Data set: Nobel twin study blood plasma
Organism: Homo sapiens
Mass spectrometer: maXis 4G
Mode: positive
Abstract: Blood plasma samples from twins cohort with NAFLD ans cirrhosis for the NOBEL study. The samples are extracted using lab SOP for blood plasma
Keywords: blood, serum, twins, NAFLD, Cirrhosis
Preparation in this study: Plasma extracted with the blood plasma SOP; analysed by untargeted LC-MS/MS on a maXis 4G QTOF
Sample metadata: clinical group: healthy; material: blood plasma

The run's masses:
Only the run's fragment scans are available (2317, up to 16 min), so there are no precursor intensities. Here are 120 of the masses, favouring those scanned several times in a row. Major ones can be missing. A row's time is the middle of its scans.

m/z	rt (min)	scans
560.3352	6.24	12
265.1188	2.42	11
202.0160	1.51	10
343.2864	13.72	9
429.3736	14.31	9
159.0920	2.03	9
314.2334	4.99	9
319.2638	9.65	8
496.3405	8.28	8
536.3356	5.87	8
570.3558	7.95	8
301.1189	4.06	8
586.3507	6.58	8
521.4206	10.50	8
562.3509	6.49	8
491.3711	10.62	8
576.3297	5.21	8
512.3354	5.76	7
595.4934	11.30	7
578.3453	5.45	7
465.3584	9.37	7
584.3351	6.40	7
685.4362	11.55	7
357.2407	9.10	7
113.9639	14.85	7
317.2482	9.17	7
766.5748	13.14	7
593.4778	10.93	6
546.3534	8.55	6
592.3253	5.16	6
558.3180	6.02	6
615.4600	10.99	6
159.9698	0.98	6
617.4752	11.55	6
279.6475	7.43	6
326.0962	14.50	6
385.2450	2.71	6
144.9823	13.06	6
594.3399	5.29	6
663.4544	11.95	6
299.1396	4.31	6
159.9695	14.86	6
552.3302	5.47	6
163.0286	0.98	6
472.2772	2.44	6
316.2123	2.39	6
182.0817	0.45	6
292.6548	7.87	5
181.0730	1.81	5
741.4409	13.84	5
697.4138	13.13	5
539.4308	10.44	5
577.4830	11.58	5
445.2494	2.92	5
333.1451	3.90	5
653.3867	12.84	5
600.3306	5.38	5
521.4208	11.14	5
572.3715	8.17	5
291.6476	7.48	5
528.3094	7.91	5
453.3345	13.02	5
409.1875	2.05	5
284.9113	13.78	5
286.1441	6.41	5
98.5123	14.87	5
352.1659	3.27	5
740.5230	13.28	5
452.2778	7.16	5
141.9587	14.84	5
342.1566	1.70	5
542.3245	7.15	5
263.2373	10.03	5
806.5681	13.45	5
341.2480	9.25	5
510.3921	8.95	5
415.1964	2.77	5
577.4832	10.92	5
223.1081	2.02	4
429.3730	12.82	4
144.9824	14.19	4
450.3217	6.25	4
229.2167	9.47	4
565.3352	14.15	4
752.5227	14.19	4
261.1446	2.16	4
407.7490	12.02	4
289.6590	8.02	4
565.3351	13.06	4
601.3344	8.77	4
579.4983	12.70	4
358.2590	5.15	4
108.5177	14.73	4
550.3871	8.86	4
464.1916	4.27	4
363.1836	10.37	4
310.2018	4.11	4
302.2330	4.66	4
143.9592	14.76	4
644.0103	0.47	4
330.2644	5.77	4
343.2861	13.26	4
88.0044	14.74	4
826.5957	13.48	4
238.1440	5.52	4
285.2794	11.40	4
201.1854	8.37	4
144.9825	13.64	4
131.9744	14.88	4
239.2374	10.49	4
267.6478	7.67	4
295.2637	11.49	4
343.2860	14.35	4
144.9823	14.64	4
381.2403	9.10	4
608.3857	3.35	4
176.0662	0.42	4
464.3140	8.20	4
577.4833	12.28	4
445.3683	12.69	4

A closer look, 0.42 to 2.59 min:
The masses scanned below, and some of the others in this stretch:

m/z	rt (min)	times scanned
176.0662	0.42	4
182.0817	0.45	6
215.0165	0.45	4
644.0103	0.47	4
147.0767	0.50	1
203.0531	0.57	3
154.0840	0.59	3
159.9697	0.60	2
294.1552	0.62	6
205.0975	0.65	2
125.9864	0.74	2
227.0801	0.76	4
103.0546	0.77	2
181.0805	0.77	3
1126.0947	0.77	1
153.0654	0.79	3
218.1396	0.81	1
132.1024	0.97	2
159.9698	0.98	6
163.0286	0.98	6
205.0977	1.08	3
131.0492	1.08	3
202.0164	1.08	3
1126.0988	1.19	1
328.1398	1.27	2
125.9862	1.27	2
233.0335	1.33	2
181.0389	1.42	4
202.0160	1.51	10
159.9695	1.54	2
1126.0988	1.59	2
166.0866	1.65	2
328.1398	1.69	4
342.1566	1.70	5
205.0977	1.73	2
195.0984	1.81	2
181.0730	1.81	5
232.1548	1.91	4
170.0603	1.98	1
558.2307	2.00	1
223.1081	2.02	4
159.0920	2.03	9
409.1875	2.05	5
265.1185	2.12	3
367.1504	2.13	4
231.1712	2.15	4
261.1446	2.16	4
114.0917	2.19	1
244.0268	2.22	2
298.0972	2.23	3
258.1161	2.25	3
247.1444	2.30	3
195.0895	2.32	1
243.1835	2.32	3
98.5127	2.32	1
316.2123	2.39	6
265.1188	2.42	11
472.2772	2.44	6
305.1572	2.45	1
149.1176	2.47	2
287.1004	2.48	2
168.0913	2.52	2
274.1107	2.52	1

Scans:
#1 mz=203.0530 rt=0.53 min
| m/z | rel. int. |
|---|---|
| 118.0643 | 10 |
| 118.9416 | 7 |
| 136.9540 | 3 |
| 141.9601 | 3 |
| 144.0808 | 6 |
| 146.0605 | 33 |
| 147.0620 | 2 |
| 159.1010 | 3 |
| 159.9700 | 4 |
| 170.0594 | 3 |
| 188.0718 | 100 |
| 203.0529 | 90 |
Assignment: Probably not a sample metabolite as such: calcium adduct ion, CaC6H15N2OS+. (p = 0.57)

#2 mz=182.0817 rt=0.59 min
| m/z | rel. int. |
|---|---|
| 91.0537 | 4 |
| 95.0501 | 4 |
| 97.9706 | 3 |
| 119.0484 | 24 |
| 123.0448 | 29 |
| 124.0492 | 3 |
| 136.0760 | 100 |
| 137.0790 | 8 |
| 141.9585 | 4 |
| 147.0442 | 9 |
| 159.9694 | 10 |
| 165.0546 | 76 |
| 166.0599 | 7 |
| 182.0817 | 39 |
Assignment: Fragments: 165.0546 C9H9O3+, 136.0760 C8H10NO+. The ion is C9H12NO3+. (p = 1.00)

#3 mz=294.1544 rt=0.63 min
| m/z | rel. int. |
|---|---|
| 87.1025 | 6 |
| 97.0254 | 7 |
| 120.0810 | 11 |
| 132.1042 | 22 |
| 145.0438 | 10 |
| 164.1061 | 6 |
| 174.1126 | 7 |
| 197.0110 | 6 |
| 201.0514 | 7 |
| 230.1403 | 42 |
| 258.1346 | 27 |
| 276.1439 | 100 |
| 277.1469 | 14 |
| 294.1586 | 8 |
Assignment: Neutral losses: H2O to 276.1439. Fragment formulas: 276.1439 C12H22NO6+, 258.1346 C12H20NO5+, 120.0810 C8H10N+. Ion C12H24NO7+, likely [M+H]+ of C12H23NO7; structure open. (p = 0.78)

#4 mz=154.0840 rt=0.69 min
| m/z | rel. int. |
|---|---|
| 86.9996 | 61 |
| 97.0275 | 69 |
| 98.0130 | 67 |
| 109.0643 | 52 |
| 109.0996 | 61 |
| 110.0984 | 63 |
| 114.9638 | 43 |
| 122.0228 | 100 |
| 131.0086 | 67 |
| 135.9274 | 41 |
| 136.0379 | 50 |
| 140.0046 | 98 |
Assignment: Tentative composition C6H13NNaO2+. This ion alone may not settle the call.

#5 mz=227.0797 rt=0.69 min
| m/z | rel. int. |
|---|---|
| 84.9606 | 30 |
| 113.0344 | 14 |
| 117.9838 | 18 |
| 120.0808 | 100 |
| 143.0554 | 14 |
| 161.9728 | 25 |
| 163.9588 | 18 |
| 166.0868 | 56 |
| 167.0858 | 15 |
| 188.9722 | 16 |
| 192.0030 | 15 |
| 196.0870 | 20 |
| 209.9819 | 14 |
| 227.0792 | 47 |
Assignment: The ion is C11H12N2NaO2+. This ion alone may not settle the call. Much of the strong signal is not assigned to this ion.

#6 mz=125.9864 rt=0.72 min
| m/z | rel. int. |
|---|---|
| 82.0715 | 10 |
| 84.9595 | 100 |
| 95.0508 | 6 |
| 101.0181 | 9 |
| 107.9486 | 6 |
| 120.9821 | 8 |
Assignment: Reads as inorganic or metal-containing ion. (p = 0.65)

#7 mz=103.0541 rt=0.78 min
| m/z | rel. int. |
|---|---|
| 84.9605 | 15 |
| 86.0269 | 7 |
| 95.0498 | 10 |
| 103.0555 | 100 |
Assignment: Tentative composition C8H7+. This scan alone may not settle the call.

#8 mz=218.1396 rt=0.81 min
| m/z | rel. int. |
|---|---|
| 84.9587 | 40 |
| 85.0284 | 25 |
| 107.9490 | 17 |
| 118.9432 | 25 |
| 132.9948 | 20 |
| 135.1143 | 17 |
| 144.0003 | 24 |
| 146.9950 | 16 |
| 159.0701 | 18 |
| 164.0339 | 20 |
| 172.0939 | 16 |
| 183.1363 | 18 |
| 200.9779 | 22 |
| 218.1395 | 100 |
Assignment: The ion is C10H20NO4+. This scan alone may not settle the call. Much of the strong signal is not assigned to this ion.

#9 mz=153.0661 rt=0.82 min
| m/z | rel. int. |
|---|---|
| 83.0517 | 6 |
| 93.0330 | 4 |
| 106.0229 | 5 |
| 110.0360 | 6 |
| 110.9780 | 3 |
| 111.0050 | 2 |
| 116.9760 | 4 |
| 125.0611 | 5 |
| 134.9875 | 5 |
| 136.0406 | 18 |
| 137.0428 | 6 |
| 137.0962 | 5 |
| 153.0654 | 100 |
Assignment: Neutral losses: NH3 to 136.0406. Tentative composition C7H9N2O2+.

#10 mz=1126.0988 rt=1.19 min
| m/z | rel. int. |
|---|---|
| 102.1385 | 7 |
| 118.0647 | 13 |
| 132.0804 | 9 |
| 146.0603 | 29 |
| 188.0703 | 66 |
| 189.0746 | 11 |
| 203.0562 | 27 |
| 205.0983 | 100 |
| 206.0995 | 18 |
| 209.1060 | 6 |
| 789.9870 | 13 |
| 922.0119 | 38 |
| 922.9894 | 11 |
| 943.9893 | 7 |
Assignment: Low-mass fragments fit 132.0804 C9H10N+, 118.0647 C8H8N+.

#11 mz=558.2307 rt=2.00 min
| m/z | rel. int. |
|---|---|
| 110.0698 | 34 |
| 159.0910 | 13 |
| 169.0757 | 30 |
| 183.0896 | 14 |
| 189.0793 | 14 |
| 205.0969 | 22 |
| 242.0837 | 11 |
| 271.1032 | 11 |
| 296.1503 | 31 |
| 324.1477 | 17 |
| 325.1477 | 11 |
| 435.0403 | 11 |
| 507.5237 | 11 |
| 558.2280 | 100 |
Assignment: Ion C25H32N7O8+, likely [M+H]+ of C25H31N7O8; structure open. This scan alone may not settle the call. (p = 0.87).
Candidates for C25H31N7O8 [M+H]+, with the chance of each: NC(Cc1cnc[nH]1)C(=O)NC(Cc1c[nH]c2ccccc12)C(=O)NC(CCC(=O)O)C(=O)NC(CO)C(=O)O (in silico), p=11%; NC(Cc1c[nH]c2ccccc12)C(=O)NC(Cc1cnc[nH]1)C(=O)NC(CCC(=O)O)C(=O)NC(CO)C(=O)O (in silico), p=4%; none of these, p=85%

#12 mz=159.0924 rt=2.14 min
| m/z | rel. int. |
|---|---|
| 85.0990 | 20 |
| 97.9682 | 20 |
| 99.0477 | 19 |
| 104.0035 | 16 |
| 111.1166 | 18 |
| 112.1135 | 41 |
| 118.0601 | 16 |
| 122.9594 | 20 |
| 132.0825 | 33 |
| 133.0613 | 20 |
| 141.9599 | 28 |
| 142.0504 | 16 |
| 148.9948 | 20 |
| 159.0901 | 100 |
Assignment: Neutral losses: HCN to 132.0825. Low-mass fragments fit 111.1166 C8H15+.

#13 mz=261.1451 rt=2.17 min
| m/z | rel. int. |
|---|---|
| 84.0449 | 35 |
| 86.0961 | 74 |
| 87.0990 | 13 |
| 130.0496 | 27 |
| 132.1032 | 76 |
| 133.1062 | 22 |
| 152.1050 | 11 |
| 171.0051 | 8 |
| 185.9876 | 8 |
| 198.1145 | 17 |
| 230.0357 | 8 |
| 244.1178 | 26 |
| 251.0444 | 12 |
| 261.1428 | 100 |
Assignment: Neutral losses: NH3 to 244.1178, C5H7NO3 to 132.1032. Low-mass fragments fit 130.0496 C5H8NO3+, 86.0961 C5H12N+, 84.0449 C4H6NO+. Possible markers: 86.0961 (leucine or isoleucine immonium), 84.0449 (glutamate or glutamine fragment).

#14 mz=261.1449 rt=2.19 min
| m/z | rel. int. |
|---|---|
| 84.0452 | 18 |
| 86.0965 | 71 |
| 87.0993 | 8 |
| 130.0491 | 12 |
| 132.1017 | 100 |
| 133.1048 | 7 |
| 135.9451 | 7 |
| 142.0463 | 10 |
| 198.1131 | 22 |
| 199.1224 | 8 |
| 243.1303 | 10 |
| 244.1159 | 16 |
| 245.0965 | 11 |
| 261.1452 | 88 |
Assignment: Neutral losses: C5H7NO3 to 132.1017. Assigned product ions: 198.1131 C10H16NO3+, 132.1017 C6H14NO2+, 86.0965 C5H12N+. Tentatively gamma-Glutamylleucine, CC(C)CC(NC(=O)CCC(N)C(=O)O)C(=O)O or a related isomer (C11H20N2O5, [M+H]+). (p = 0.58).
Candidates for C11H20N2O5 [M+H]+, with the chance of each: gamma-Glutamylleucine, CC(C)CC(NC(=O)CCC(N)C(=O)O)C(=O)O, p=45%; gamma-Glu-Ile, CCC(C)C(NC(=O)CCC(N)C(=O)O)C(=O)O, p=21%; 2-[[(4S)-4-amino-4-carboxybutanoyl]amino]hexanoic acid, CCCCC(NC(=O)CCC(N)C(=O)O)C(=O)O, p=3%; none of these, p=31%

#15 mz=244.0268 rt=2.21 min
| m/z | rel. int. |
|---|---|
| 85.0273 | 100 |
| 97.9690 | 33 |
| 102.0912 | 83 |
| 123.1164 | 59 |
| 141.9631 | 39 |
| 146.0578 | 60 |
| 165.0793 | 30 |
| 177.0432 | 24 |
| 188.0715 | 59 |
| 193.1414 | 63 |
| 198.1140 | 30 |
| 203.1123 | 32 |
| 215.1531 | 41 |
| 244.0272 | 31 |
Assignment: Neutral losses: C6H10O4 to 97.9690.

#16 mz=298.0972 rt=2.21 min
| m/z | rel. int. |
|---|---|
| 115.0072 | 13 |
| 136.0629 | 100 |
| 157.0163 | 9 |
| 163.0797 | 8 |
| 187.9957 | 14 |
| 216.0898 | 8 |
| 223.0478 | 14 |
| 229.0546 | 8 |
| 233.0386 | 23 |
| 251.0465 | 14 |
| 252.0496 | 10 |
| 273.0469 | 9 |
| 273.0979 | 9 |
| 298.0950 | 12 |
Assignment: Tentative composition C11H16N5O3S+. (p = 0.66).
Candidates for C11H15N5O3S [M+H]+, with the chance of each: 5'-methylthioadenosine, CSCC1OC(n2cnc3c(N)ncnc32)C(O)C1O, p=13%; none of these, p=87%

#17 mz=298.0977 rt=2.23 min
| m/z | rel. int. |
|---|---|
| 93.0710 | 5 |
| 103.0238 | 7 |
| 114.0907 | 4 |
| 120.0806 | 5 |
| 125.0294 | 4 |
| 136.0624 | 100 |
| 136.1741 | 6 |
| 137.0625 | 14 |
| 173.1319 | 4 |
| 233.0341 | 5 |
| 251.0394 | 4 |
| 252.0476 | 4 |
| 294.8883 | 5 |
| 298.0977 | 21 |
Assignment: Assigned ions: 137.0625 C5H13O2S+, 136.0624 C5H6N5+, 120.0806 C8H10N+. The ion is C11H16N5O3S+. (p = 0.96).
Candidates for C11H15N5O3S [M+H]+, with the chance of each: 5'-methylthioadenosine, CSCC1OC(n2cnc3c(N)ncnc32)C(O)C1O, p=26%; CSC1C(O)C(CO)OC1n1cnc2c(N)ncnc21, p=5%; none of these, p=69%

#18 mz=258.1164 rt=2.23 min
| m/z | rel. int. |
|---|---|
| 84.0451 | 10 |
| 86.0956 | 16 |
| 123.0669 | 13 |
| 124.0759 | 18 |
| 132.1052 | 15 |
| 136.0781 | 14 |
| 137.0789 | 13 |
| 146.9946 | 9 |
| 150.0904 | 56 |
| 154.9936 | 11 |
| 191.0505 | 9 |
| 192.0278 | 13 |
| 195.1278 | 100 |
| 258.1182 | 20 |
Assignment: Tentative composition C12H20NO3S+. This scan alone may not settle the call.

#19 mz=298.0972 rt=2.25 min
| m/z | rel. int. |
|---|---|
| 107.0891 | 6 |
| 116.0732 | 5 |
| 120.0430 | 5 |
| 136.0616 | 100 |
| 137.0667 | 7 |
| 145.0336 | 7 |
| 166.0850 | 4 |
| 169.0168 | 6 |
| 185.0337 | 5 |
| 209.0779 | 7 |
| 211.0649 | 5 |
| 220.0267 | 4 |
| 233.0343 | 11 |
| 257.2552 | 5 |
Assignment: Fragments: 211.0649 C8H11N4OS+, 136.0616 C5H6N5+. Tentatively 5'-methylthioadenosine, CSCC1OC(n2cnc3c(N)ncnc32)C(O)C1O (C11H15N5O3S, [M+H]+). (p = 0.56).
Candidates for C11H15N5O3S [M+H]+, with the chance of each: 5'-methylthioadenosine, CSCC1OC(n2cnc3c(N)ncnc32)C(O)C1O, p=56%; CSC1C(O)C(CO)OC1n1cnc2c(N)ncnc21, p=14%; CC1(n2cnc3c(N)ncnc32)OC(CO)C(O)C1S, p=5%; CC(O)C1OC(n2cnc3c(N)ncnc32)C(S)C1O, p=4%; none of these, p=21%

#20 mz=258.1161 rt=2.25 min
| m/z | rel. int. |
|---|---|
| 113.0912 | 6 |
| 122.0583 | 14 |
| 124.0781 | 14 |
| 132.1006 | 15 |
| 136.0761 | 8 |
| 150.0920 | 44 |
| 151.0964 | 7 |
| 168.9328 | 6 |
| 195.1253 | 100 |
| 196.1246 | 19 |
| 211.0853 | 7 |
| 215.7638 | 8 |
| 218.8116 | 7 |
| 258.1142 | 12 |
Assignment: Ion C12H20NO3S+, likely [M+H]+ of C12H19NO3S; structure open. (p = 0.80).
Candidates for C12H19NO3S [M+H]+, with the chance of each: COCCCOc1ccnc(CS(C)=O)c1C, p=14%; none of these, p=86%

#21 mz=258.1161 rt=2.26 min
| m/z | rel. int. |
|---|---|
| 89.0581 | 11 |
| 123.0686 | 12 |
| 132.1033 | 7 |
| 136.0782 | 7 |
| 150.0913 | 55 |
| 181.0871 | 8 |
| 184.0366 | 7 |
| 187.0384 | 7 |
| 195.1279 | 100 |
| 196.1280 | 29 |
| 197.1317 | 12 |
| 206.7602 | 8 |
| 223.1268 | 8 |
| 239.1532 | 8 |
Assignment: Fragments: 181.0871 C10H13O3+, 150.0913 C9H12NO+. Tentative composition C12H20NO3S+. Much of the strong signal is not assigned to this ion.

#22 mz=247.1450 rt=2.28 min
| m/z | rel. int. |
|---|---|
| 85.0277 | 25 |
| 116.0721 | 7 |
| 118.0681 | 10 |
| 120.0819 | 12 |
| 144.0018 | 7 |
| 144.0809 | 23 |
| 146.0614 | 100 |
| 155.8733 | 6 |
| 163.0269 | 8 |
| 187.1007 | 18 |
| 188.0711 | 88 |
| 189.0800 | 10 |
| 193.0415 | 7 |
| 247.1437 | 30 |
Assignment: Neutral losses: C3H9N to 188.0711. The ion is C14H19N2O2+. This scan alone may not settle the call. (p = 0.98)

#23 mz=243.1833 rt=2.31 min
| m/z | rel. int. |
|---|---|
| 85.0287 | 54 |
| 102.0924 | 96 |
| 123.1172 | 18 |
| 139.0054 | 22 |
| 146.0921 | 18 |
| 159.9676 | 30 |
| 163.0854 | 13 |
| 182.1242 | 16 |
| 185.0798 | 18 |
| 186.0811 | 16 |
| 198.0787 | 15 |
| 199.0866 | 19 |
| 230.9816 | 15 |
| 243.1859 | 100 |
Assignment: Low-mass fragments fit 123.1172 C9H15+.

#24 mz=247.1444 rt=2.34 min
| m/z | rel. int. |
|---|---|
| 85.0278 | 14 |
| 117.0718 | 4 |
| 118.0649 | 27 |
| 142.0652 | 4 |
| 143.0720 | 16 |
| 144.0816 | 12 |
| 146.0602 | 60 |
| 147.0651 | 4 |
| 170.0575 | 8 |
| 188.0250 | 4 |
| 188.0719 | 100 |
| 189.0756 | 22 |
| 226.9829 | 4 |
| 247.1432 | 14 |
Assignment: Neutral losses: C3H9N to 188.0719. The ion is C14H19N2O2+. This scan alone may not settle the call.

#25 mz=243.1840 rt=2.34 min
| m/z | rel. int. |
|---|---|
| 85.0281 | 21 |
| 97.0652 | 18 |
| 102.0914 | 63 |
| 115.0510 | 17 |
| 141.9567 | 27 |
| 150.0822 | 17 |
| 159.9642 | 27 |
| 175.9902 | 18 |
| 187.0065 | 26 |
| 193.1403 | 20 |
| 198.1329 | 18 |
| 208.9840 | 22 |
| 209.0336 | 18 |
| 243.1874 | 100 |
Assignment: Unassigned.

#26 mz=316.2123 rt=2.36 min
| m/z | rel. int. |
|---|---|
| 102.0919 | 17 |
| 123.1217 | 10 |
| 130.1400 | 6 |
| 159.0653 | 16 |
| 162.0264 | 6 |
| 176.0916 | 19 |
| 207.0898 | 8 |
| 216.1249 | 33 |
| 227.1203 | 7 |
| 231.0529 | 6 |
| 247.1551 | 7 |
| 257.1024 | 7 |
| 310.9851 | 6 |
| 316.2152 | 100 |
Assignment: Low-mass fragments fit 102.0919 C5H12NO+.

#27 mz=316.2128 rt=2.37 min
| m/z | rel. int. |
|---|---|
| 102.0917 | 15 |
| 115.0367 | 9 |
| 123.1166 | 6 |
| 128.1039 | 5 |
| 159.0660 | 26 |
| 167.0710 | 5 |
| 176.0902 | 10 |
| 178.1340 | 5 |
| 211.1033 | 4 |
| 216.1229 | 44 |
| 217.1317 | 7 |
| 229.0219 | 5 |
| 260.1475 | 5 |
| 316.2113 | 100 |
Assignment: Assigned product ions: 216.1229 C10H18NO4+, 159.0660 C7H11O4+, 123.1166 C9H15+, 102.0917 C5H12NO+. Ion C16H30NO5+, likely [M+H]+ of C16H29NO5; structure open. (p = 0.80).
Candidates for C16H29NO5 [M+H]+, with the chance of each: COC(=O)CCC(=O)OCCN1C(C)(C)CC(O)CC1(C)C, p=39%; C=C(CC(=O)OC)OOCCN1C(C)(C)CC(O)CC1(C)C, p=19%; COC(=O)CCC(=O)OCCN1C(C)(C)CCC(O)C1(C)C, p=4%; none of these, p=38%

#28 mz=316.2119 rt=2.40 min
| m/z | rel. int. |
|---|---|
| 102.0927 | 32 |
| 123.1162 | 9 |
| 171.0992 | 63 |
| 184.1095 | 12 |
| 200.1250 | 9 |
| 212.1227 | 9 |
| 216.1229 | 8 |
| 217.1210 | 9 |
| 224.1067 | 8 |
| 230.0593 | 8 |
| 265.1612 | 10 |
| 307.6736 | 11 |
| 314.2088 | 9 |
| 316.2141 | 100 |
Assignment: No confident match or formula.

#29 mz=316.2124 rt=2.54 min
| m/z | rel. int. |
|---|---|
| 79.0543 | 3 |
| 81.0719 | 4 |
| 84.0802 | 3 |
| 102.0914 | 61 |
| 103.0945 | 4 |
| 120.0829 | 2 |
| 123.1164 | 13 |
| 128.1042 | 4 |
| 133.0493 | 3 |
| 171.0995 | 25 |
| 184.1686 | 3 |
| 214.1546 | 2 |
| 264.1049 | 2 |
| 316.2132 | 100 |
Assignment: Ion C16H30NO5+, likely [M+H]+ of C16H29NO5; structure open. This scan alone may not settle the call. (p = 0.74).
Candidates for C16H29NO5 [M+H]+, with the chance of each: COC(=O)CCC(=O)OCCN1C(C)(C)CC(O)CC1(C)C, p=16%; none of these, p=84%

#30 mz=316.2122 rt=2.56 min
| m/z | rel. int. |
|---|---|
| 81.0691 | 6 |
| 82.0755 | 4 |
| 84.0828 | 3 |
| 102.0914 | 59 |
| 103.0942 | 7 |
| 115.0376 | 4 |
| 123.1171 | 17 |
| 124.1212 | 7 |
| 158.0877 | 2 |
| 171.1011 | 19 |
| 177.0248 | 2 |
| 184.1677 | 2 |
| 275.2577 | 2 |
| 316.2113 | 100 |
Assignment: Ion C16H30NO5+, likely [M+H]+ of C16H29NO5; structure open. This scan alone may not settle the call. (p = 0.74).
Candidates for C16H29NO5 [M+H]+, with the chance of each: COC(=O)CCC(=O)OCCN1C(C)(C)CC(O)CC1(C)C, p=16%; none of these, p=84%

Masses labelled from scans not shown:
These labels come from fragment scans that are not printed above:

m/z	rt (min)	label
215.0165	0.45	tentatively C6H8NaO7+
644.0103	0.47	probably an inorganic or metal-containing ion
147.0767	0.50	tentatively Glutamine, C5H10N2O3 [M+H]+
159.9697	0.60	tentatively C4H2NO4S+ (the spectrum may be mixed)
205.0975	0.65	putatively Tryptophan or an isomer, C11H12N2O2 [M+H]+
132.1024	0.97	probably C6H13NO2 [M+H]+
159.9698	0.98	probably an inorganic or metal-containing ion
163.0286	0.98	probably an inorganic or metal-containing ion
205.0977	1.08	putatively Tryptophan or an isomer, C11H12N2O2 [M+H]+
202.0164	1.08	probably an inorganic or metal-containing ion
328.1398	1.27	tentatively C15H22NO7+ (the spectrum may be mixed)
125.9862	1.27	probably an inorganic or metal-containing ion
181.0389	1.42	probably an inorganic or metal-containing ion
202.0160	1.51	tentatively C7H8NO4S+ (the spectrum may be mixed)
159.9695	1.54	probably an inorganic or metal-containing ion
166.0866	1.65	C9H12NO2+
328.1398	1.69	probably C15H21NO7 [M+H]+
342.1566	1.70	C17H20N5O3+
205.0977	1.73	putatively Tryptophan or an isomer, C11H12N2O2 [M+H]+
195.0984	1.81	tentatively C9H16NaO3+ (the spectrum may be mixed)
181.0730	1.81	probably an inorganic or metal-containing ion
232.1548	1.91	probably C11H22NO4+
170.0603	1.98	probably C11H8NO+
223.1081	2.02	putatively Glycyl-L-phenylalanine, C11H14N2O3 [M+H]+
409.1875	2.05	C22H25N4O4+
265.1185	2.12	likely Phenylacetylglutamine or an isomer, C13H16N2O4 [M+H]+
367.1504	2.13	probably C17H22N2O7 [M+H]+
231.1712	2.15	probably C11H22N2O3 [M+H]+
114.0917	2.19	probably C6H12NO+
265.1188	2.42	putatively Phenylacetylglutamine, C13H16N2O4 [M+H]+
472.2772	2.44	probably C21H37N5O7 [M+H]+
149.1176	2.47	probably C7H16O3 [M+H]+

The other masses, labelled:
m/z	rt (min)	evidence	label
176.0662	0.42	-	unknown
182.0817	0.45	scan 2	C9H12NO3+
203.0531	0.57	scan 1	probably a calcium adduct ion
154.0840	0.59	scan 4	tentatively C6H13NNaO2+
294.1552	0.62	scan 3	probably C12H23NO7 [M+H]+
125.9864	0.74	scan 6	probably an inorganic or metal-containing ion
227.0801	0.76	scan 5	probably C11H12N2NaO2+ (the spectrum may be mixed)
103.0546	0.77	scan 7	tentatively C8H7+
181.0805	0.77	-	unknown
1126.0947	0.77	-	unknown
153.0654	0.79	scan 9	tentatively C7H9N2O2+
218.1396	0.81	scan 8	probably C10H20NO4+ (the spectrum may be mixed)
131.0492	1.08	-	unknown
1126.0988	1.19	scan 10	unknown
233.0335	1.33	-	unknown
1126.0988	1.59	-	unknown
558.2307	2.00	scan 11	probably C25H31N7O8 [M+H]+
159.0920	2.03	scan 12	unknown
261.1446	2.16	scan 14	tentatively gamma-Glutamylleucine or an isomer, C11H20N2O5 [M+H]+
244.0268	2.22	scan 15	unknown
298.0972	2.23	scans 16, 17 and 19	tentatively 5'-methylthioadenosine, C11H15N5O3S [M+H]+
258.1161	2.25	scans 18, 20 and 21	probably C12H19NO3S [M+H]+
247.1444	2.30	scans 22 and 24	probably C14H19N2O2+
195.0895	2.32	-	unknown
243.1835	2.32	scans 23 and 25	unknown
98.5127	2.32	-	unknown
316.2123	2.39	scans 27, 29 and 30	probably C16H29NO5 [M+H]+
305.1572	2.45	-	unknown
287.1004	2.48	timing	probably [M+Na]+ of the molecule that gives 265.1188 (putatively Phenylacetylglutamine)
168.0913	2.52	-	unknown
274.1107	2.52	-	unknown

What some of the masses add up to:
- At 2.42 min, 2 masses probably come from one molecule, putatively Phenylacetylglutamine (C13H16N2O4): 265.1188 [M+H]+ and 287.1004 [M+Na]+.